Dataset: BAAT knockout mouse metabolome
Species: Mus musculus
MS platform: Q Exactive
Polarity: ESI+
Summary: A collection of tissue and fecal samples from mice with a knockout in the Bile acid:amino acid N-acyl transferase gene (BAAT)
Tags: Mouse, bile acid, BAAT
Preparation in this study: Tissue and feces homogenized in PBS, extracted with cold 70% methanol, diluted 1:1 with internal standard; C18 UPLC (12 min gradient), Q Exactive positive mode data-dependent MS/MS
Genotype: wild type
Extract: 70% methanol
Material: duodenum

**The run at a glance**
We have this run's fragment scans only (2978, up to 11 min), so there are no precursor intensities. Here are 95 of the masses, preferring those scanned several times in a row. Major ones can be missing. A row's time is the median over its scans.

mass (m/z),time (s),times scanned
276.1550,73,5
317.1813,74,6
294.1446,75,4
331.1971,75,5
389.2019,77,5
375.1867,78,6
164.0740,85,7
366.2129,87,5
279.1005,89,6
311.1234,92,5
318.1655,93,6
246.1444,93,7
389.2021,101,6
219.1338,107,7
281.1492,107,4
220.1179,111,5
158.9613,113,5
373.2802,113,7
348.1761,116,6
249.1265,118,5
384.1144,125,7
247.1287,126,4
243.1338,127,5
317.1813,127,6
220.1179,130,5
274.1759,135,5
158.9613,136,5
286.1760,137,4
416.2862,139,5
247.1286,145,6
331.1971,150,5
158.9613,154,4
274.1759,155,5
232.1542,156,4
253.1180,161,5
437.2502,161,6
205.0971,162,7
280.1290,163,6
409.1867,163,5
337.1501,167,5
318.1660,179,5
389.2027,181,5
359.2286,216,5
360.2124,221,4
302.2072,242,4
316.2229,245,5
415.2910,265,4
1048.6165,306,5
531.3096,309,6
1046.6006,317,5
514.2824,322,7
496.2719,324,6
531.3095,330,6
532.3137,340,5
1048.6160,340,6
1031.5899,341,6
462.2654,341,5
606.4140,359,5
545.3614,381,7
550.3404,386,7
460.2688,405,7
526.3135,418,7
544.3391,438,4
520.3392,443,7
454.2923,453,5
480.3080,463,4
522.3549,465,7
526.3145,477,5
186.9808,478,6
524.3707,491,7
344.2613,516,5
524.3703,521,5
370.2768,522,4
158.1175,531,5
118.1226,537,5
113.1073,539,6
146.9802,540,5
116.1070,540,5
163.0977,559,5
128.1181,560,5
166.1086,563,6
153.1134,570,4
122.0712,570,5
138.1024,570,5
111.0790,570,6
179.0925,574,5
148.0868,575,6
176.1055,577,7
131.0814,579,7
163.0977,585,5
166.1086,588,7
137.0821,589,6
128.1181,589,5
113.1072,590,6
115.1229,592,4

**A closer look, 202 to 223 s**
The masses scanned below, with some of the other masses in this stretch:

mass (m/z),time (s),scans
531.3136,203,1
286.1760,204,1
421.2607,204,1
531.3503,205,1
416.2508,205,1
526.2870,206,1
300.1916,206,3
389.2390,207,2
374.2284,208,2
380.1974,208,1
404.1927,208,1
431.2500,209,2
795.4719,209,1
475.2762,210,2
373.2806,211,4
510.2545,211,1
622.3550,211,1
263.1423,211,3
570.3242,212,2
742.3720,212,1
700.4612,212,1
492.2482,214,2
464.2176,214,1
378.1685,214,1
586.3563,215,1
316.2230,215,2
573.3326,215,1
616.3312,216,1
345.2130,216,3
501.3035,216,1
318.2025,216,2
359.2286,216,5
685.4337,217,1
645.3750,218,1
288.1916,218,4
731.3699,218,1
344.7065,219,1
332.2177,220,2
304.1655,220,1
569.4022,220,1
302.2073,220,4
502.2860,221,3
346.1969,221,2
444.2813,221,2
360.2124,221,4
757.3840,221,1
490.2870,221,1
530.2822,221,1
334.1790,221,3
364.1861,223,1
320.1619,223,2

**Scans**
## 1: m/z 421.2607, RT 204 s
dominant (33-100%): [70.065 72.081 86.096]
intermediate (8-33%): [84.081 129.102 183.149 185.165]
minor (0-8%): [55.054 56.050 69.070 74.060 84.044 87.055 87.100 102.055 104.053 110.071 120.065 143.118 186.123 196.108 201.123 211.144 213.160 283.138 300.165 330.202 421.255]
Low-mass fragments fit 129.102 C6H13N2O+, 120.065 C4H10NO3+, 86.096 C5H12N+, 84.081 C5H10N+, 84.044 C4H6NO+, 72.081 C4H10N+, 70.065 C4H8N+, 69.070 C5H9+, 55.054 C4H7+. No confident formula. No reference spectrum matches.

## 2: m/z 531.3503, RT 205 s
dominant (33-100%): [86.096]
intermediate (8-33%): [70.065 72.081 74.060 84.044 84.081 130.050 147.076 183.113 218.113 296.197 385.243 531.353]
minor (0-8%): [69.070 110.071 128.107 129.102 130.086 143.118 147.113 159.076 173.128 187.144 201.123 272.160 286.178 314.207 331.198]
C24H47N6O7+; most likely C24H46N6O7 as [M+H]+. No structure assigned. Estimated probability 0.90. Likely class: Polypeptides. This scan alone may not settle the call.
Peaks: m/z 69.070 C5H9+ | m/z 70.065 C4H8N+ | m/z 72.081 C4H10N+ | m/z 74.060 C3H8NO+ | m/z 84.044 C4H6NO+ | m/z 84.081 C5H10N+ | m/z 86.096 C5H12N+ | m/z 110.071 C5H8N3+ | m/z 128.107 C7H14NO+ | m/z 129.102 C6H13N2O+ | m/z 130.050 C5H8NO3+ | m/z 130.086 C6H12NO2+ | m/z 147.076 C5H11N2O3+ | m/z 173.128 C8H17N2O2+ | m/z 183.113 C9H15N2O2+ | m/z 187.144 C9H19N2O2+ | m/z 201.123 C9H17N2O3+ | m/z 218.113 C8H16N3O4+ | m/z 272.160 C12H22N3O4+ | m/z 296.197 C15H26N3O3+ | m/z 314.207 C15H28N3O4+ | m/z 331.198 C14H27N4O5+ | m/z 385.243 C18H33N4O5+ | m/z 531.353 C24H47N6O7+ precursor

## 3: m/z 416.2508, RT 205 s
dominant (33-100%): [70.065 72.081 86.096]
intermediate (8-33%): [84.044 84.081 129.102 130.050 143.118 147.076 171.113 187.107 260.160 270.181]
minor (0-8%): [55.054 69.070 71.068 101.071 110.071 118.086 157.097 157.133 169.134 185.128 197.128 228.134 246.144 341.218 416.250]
C18H34N5O6+; most likely C18H33N5O6 as [M+H]+. No structure assigned. Estimated probability 0.90.
Peaks: m/z 55.054 C4H7+ | m/z 69.070 C5H9+ | m/z 70.065 C4H8N+ | m/z 72.081 C4H10N+ | m/z 84.044 C4H6NO+ | m/z 84.081 C5H10N+ | m/z 86.096 C5H12N+ | m/z 101.071 C4H9N2O+ | m/z 110.071 C5H8N3+ | m/z 118.086 C5H12NO2+ | m/z 129.102 C6H13N2O+ | m/z 130.050 C5H8NO3+ | m/z 143.118 C7H15N2O+ | m/z 147.076 C5H11N2O3+ | m/z 157.097 C7H13N2O2+ | m/z 157.133 C8H17N2O+ | m/z 169.134 C9H17N2O+ | m/z 171.113 C8H15N2O2+ | m/z 185.128 C9H17N2O2+ | m/z 187.107 C8H15N2O3+ | m/z 197.128 C10H17N2O2+ | m/z 228.134 C10H18N3O3+ | m/z 246.144 C10H20N3O4+ | m/z 260.160 C11H22N3O4+ | m/z 270.181 C13H24N3O3+ | m/z 341.218 C16H29N4O4+ | m/z 416.250 C18H34N5O6+ precursor

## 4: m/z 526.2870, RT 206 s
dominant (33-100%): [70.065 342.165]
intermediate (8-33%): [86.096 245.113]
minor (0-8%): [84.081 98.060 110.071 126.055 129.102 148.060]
Tentatively CCC(C)C(N)C(=O)NC(C)C(=O)N1CCCC1C(=O)N1CCCC1C(=O)NC(CCC(=O)O)C(=O)O or a related isomer (C24H39N5O8, [M+H]+). Estimated probability 0.51. Likely class: Polypeptides.
Peaks: m/z 70.065 C4H8N+ | m/z 86.096 C5H12N+ | m/z 98.060 C5H8NO+ | m/z 110.071 C5H8N3+ | m/z 245.113 C10H17N2O5+ | m/z 342.165 C15H24N3O6+
Candidates for C24H39N5O8 [M+H]+, with the chance of each: CCC(C)C(N)C(=O)NC(C)C(=O)N1CCCC1C(=O)N1CCCC1C(=O)NC(CCC(=O)O)C(=O)O, p=21% | CC(C)CC(N)C(=O)NC(C)C(=O)N1CCCC1C(=O)N1CCCC1C(=O)NC(CCC(=O)O)C(=O)O (in silico), p=3% | other, p=76%

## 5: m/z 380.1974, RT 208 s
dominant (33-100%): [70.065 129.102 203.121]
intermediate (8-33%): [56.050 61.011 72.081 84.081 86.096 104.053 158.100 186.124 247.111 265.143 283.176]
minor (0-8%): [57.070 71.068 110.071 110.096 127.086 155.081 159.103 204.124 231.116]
Low-mass fragments fit 129.102 C6H13N2O+, 110.096 C7H12N+, 86.096 C5H12N+, 84.081 C5H10N+, 72.081 C4H10N+, 70.065 C4H8N+, 56.050 C3H6N+. No confident formula. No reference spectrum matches.

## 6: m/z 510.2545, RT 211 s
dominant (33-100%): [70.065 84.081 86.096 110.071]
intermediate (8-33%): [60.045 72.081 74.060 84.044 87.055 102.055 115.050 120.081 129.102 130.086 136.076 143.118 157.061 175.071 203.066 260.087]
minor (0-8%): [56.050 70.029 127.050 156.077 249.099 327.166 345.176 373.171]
Low-mass fragments fit 157.061 C6H9N2O3+, 156.077 C6H10N3O2+, 143.118 C7H15N2O+, 136.076 C8H10NO+, 130.086 C6H12NO2+, 129.102 C6H13N2O+, 127.050 C5H7N2O2+, 120.081 C8H10N+, 115.050 C4H7N2O2+, 110.071 C5H8N3+, 102.055 C4H8NO2+, 87.055 C3H7N2O+, 86.096 C5H12N+, 84.081 C5H10N+, 84.044 C4H6NO+, 74.060 C3H8NO+, 72.081 C4H10N+, 70.065 C4H8N+, 70.029 C3H4NO+, 60.045 C2H6NO+, 56.050 C3H6N+. No confident formula. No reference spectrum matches.

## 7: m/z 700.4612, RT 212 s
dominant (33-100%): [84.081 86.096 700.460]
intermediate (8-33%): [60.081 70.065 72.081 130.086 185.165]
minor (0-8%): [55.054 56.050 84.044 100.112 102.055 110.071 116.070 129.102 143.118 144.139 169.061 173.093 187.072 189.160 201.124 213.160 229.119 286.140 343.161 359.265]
Low-mass fragments fit 143.118 C7H15N2O+, 130.086 C6H12NO2+, 129.102 C6H13N2O+, 110.071 C5H8N3+, 102.055 C4H8NO2+, 86.096 C5H12N+, 84.081 C5H10N+, 84.044 C4H6NO+, 72.081 C4H10N+, 70.065 C4H8N+, 60.081 C3H10N+. No confident formula. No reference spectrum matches.

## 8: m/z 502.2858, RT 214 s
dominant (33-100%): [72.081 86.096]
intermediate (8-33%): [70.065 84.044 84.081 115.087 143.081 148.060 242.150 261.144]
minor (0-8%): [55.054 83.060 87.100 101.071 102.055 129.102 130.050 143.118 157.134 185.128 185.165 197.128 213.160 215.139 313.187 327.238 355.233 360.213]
Best ion formula, uncertain: C22H40N5O8+. Estimated probability 0.66.
Peaks: m/z 55.054 C4H7+ | m/z 70.065 C4H8N+ | m/z 72.081 C4H10N+ | m/z 84.044 C4H6NO+ | m/z 84.081 C5H10N+ | m/z 86.096 C5H12N+ | m/z 101.071 C4H9N2O+ | m/z 115.087 C5H11N2O+ | m/z 129.102 C6H13N2O+ | m/z 143.081 C6H11N2O2+ | m/z 148.060 C5H10NO4+ | m/z 185.165 C10H21N2O+ | m/z 197.128 C10H17N2O2+ | m/z 213.160 C11H21N2O2+ | m/z 242.150 C11H20N3O3+ | m/z 261.144 C11H21N2O5+ | m/z 327.238 C16H31N4O3+

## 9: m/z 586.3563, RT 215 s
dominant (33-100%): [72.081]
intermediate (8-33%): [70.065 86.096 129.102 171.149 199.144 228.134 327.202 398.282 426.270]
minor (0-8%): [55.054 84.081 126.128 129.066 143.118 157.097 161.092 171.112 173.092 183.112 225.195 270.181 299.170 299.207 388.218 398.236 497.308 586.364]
C26H48N7O8+; most likely C26H47N7O8 as [M+H]+. No structure assigned. Estimated probability 0.70.
Peaks: m/z 55.054 C4H7+ | m/z 70.065 C4H8N+ | m/z 72.081 C4H10N+ | m/z 84.081 C5H10N+ | m/z 86.096 C5H12N+ | m/z 129.102 C6H13N2O+ | m/z 161.092 C6H13N2O3+ | m/z 171.112 C8H15N2O2+ | m/z 171.149 C9H19N2O+ | m/z 199.144 C10H19N2O2+ | m/z 228.134 C10H18N3O3+ | m/z 388.218 C16H30N5O6+ | m/z 426.270 C20H36N5O5+ | m/z 497.308 C23H41N6O6+

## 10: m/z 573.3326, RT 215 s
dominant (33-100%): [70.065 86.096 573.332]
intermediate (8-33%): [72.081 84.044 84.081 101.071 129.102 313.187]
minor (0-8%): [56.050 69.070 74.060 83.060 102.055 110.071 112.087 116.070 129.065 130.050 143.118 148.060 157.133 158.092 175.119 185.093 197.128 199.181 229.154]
Low-mass fragments fit 158.092 C6H12N3O2+, 129.102 C6H13N2O+, 116.070 C5H10NO2+, 102.055 C4H8NO2+, 101.071 C4H9N2O+, 86.096 C5H12N+, 84.081 C5H10N+, 84.044 C4H6NO+, 74.060 C3H8NO+, 72.081 C4H10N+, 70.065 C4H8N+. No confident formula. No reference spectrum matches.

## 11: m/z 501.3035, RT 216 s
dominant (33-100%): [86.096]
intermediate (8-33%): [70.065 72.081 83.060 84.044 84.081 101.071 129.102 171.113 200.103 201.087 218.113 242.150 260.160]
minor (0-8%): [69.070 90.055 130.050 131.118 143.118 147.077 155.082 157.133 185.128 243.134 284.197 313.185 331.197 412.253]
Best ion formula, uncertain: C22H41N6O7+. Estimated probability 0.67.
Peaks: m/z 70.065 C4H8N+ | m/z 72.081 C4H10N+ | m/z 83.060 C4H7N2+ | m/z 84.044 C4H6NO+ | m/z 84.081 C5H10N+ | m/z 86.096 C5H12N+ | m/z 90.055 C3H8NO2+ | m/z 101.071 C4H9N2O+ | m/z 129.102 C6H13N2O+ | m/z 131.118 C6H15N2O+ | m/z 143.118 C7H15N2O+ | m/z 157.133 C8H17N2O+ | m/z 171.113 C8H15N2O2+ | m/z 200.103 C8H14N3O3+ | m/z 201.087 C8H13N2O4+ | m/z 218.113 C8H16N3O4+ | m/z 242.150 C11H20N3O3+ | m/z 260.160 C11H22N3O4+ | m/z 284.197 C14H26N3O3+ | m/z 331.197 C14H27N4O5+

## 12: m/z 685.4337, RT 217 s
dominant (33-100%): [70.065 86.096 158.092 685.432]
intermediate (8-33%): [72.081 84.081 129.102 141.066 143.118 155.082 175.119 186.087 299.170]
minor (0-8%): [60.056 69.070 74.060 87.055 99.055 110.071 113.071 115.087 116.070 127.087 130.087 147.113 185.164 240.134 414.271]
C30H57N10O8+; most likely C30H56N10O8 as [M+H]+. No structure assigned. Estimated probability 0.78.
Peaks: m/z 69.070 C5H9+ | m/z 70.065 C4H8N+ | m/z 72.081 C4H10N+ | m/z 74.060 C3H8NO+ | m/z 84.081 C5H10N+ | m/z 86.096 C5H12N+ | m/z 87.055 C3H7N2O+ | m/z 99.055 C4H7N2O+ | m/z 110.071 C5H8N3+ | m/z 113.071 C5H9N2O+ | m/z 115.087 C5H11N2O+ | m/z 116.070 C5H10NO2+ | m/z 127.087 C6H11N2O+ | m/z 129.102 C6H13N2O+ | m/z 130.087 C6H12NO2+ | m/z 141.066 C6H9N2O2+ | m/z 143.118 C7H15N2O+ | m/z 147.113 C6H15N2O2+ | m/z 155.082 C7H11N2O2+ | m/z 158.092 C6H12N3O2+ | m/z 175.119 C6H15N4O2+ | m/z 185.164 C10H21N2O+ | m/z 186.087 C7H12N3O3+ | m/z 240.134 C11H18N3O3+ | m/z 299.170 C12H27O8+ | m/z 414.271 C19H36N5O5+ | m/z 685.432 C30H57N10O8+ precursor

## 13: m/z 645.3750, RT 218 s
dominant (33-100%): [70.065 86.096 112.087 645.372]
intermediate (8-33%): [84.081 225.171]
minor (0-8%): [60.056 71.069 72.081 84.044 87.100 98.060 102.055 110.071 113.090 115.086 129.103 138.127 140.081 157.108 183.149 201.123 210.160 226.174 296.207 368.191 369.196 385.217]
C27H50N9O9+; most likely C27H49N9O9 as [M+H]+. No structure assigned. What was isolated is the M+1 isotope of that ion. Estimated probability 0.87.

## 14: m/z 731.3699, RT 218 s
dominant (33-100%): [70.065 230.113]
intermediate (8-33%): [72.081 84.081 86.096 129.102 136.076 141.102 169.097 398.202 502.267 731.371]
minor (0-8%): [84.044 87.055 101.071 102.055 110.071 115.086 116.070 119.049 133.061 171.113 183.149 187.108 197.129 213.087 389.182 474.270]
Low-mass fragments fit 169.097 C8H13N2O2+, 141.102 C7H13N2O+, 136.076 C8H10NO+, 129.102 C6H13N2O+, 86.096 C5H12N+, 84.081 C5H10N+, 84.044 C4H6NO+, 72.081 C4H10N+, 70.065 C4H8N+. Ranked ion formulas (unconfirmed): C33H55N4O14+, score 0.11. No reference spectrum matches.

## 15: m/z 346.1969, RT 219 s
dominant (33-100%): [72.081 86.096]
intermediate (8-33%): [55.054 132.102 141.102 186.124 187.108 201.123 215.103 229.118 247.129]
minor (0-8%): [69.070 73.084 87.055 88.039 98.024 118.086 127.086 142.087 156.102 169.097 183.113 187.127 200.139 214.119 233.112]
C15H28N3O6+; most likely C15H27N3O6 as [M+H]+. No structure assigned. Estimated probability 0.97. Likely class: Polypeptides.
Peaks: m/z 55.054 C4H7+ | m/z 69.070 C5H9+ | m/z 72.081 C4H10N+ | m/z 86.096 C5H12N+ | m/z 88.039 C3H6NO2+ | m/z 127.086 C6H11N2O+ | m/z 132.102 C6H14NO2+ | m/z 141.102 C7H13N2O+ | m/z 156.102 C8H14NO2+ | m/z 169.097 C8H13N2O2+ | m/z 183.113 C9H15N2O2+ | m/z 186.124 C8H16N3O2+ | m/z 187.108 C8H15N2O3+ | m/z 201.123 C9H17N2O3+ | m/z 214.119 C9H16N3O3+ | m/z 215.103 C9H15N2O4+ | m/z 229.118 C10H17N2O4+ | m/z 233.112 C9H17N2O5+ | m/z 247.129 C10H19N2O5+
Candidates for C15H27N3O6 [M+H]+, with the chance of each: Val-Asp-Ile, CCC(C)C(NC(=O)C(CC(=O)O)NC(=O)C(N)C(C)C)C(=O)O, p=9% | Val-Asp-Leu, CC(C)CC(NC(=O)C(CC(=O)O)NC(=O)C(N)C(C)C)C(=O)O, p=7% | other, p=84%

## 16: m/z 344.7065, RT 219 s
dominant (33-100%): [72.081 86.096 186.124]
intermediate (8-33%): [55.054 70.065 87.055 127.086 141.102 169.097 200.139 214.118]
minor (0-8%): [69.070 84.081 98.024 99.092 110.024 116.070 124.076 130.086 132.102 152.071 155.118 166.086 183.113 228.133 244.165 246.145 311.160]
Low-mass fragments fit 141.102 C7H13N2O+, 127.086 C6H11N2O+, 98.024 C4H4NO2+, 87.055 C3H7N2O+, 86.096 C5H12N+, 72.081 C4H10N+, 70.065 C4H8N+, 55.054 C4H7+. No confident formula. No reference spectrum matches.

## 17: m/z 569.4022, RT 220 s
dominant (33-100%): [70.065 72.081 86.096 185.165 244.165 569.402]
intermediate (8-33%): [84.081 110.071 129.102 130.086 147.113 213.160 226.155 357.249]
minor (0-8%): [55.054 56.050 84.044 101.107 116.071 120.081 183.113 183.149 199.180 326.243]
C28H53N6O6+; most likely C28H52N6O6 as [M+H]+. No structure assigned. Estimated probability 0.99. Likely class: Polypeptides.
Peaks: m/z 55.054 C4H7+ | m/z 70.065 C4H8N+ | m/z 72.081 C4H10N+ | m/z 84.044 C4H6NO+ | m/z 84.081 C5H10N+ | m/z 86.096 C5H12N+ | m/z 101.107 C5H13N2+ | m/z 110.071 C5H8N3+ | m/z 129.102 C6H13N2O+ | m/z 130.086 C6H12NO2+ | m/z 147.113 C6H15N2O2+ | m/z 185.165 C10H21N2O+ | m/z 213.160 C11H21N2O2+ | m/z 226.155 C11H20N3O2+ | m/z 244.165 C11H22N3O3+ | m/z 357.249 C17H33N4O4+ | m/z 569.402 C28H53N6O6+ precursor

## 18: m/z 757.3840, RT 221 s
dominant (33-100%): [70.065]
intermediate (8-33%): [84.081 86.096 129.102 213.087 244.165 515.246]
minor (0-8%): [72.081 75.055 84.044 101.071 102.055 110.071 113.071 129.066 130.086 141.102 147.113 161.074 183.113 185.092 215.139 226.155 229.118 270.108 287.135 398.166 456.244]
Low-mass fragments fit 147.113 C6H15N2O2+, 129.102 C6H13N2O+, 113.071 C5H9N2O+, 86.096 C5H12N+, 84.081 C5H10N+, 84.044 C4H6NO+, 72.081 C4H10N+, 70.065 C4H8N+. No confident formula. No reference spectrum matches.

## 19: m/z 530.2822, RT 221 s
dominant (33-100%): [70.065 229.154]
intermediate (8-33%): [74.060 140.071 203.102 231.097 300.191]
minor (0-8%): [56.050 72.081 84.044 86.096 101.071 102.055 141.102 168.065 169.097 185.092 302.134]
C23H40N5O9+; most likely C23H39N5O9 as [M+H]+. No structure assigned. Estimated probability 0.99. Likely class: Polypeptides.
Peaks: m/z 70.065 C4H8N+ | m/z 74.060 C3H8NO+ | m/z 84.044 C4H6NO+ | m/z 86.096 C5H12N+ | m/z 101.071 C4H9N2O+ | m/z 102.055 C4H8NO2+ | m/z 140.071 C7H10NO2+ | m/z 203.102 C8H15N2O4+ | m/z 229.154 C11H21N2O3+ | m/z 231.097 C9H15N2O5+ | m/z 300.191 C14H26N3O4+ | m/z 302.134 C12H20N3O6+

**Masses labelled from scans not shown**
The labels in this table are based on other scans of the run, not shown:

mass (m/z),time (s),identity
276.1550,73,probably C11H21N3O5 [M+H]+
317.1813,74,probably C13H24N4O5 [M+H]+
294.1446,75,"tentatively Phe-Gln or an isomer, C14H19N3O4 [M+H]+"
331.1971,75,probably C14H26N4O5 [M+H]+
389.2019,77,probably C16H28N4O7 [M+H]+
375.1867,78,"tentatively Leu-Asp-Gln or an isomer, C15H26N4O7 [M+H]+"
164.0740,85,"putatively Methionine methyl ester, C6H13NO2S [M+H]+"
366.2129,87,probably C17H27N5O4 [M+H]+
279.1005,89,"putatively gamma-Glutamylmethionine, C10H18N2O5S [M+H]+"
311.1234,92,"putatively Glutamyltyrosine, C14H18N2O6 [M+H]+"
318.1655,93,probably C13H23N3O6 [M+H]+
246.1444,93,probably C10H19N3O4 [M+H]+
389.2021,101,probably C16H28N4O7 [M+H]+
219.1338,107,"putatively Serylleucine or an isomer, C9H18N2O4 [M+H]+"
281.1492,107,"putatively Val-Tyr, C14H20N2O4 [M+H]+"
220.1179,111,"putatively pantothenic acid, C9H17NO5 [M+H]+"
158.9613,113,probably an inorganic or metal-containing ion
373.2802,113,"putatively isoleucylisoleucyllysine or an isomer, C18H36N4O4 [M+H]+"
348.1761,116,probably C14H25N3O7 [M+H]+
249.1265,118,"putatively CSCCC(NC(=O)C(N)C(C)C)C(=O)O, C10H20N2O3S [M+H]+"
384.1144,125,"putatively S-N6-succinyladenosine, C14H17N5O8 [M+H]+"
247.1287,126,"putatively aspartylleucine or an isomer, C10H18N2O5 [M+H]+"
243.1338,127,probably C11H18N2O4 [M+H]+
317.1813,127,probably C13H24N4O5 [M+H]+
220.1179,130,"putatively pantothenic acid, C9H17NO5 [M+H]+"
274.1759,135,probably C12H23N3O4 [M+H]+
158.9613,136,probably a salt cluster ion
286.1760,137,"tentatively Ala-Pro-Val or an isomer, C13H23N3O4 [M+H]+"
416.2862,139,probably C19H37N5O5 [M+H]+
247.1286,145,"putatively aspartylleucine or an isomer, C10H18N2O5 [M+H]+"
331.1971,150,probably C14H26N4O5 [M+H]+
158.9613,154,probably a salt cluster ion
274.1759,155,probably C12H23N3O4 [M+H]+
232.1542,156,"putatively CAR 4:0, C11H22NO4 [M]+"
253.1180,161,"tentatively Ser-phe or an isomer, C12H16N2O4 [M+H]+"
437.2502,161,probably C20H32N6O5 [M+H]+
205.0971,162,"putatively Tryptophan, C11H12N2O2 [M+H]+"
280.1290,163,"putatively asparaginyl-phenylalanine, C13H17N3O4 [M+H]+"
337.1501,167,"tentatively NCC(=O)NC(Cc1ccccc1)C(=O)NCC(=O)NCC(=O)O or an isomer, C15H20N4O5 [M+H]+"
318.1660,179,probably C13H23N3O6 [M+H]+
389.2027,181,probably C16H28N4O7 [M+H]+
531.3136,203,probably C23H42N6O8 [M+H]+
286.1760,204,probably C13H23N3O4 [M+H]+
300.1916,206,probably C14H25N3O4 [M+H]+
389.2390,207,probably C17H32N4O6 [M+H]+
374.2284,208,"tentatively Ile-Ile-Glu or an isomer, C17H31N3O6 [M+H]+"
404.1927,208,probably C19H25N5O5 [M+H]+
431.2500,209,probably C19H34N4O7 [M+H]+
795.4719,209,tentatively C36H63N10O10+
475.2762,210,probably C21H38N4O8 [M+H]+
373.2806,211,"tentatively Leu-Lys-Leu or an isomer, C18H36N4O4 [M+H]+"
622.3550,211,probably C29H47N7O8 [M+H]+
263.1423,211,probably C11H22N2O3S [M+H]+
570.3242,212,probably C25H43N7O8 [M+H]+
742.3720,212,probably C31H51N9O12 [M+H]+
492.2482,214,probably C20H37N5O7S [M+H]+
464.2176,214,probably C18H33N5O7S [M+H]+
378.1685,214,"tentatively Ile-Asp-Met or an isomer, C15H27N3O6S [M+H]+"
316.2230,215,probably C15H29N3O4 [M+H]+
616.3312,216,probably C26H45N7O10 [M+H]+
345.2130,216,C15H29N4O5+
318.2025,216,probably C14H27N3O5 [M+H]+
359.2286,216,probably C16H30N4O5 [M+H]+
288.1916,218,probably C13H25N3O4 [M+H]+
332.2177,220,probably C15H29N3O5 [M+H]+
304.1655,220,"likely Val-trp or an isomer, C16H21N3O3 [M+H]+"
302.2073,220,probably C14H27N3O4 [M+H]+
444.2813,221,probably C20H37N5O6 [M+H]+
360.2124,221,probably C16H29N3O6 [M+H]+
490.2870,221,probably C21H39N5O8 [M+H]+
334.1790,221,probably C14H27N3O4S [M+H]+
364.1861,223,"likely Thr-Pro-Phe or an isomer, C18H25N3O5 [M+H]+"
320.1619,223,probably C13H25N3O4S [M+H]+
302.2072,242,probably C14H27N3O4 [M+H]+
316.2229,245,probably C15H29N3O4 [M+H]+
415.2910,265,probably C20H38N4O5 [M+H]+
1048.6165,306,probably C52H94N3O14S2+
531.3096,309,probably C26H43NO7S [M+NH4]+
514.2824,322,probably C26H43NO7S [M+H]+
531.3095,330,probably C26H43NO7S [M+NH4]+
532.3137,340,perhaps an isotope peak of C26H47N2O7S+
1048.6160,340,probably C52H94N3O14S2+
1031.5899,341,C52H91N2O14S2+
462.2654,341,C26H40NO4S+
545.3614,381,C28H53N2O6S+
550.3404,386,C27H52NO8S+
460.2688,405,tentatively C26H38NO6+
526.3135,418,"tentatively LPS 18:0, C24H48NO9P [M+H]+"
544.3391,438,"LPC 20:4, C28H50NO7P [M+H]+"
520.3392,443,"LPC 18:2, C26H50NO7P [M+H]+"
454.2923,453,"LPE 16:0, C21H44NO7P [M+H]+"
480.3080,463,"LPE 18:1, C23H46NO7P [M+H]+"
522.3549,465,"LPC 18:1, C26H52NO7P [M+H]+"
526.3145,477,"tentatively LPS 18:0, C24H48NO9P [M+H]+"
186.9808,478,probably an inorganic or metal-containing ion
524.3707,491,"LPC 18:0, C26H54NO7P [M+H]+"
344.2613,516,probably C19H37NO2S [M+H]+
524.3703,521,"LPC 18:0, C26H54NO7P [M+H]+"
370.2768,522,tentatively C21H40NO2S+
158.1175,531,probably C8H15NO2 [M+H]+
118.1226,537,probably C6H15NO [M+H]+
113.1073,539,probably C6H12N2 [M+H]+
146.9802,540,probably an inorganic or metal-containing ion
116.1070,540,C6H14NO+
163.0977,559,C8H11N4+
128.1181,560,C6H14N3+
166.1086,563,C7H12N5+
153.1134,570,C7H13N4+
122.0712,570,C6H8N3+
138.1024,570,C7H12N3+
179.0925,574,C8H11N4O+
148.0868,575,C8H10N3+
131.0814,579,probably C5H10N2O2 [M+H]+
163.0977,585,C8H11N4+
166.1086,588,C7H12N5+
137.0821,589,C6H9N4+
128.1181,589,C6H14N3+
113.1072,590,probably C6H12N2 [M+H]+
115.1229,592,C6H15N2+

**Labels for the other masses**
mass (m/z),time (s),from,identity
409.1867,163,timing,probably [2M+H]+ of the molecule that gives 205.0971 (putatively Tryptophan)
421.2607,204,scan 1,unknown
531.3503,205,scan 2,probably C24H46N6O7 [M+H]+
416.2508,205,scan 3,probably C18H33N5O6 [M+H]+
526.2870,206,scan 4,"tentatively CCC(C)C(N)C(=O)NC(C)C(=O)N1CCCC1C(=O)N1CCCC1C(=O)NC(CCC(=O)O)C(=O)O or an isomer, C24H39N5O8 [M+H]+"
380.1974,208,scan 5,unknown
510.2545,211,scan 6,unknown
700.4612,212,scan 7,unknown
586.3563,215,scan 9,probably C26H47N7O8 [M+H]+
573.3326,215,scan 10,unknown
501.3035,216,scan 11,tentatively C22H41N6O7+
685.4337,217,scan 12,probably C30H56N10O8 [M+H]+
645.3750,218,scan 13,perhaps an isotope peak of C27H50N9O9+
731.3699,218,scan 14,unknown
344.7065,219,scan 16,unknown
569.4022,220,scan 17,probably C28H52N6O6 [M+H]+
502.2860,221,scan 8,tentatively C22H40N5O8+
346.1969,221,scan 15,probably C15H27N3O6 [M+H]+
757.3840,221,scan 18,unknown
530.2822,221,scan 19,probably C23H39N5O9 [M+H]+
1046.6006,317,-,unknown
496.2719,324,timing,probably [M+H-H2O]+ of the molecule that gives 514.2824 (C26H43NO7S)
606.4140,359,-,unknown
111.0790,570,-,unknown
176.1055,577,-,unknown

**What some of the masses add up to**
- At 162 s, 2 masses probably come from one molecule, putatively Tryptophan (C11H12N2O2): 205.0971 [M+H]+ and 409.1867 [2M+H]+.
- At 322 s, 2 masses probably come from one molecule, C26H43NO7S: 514.2824 [M+H]+ and 496.2719 [M+H-H2O]+.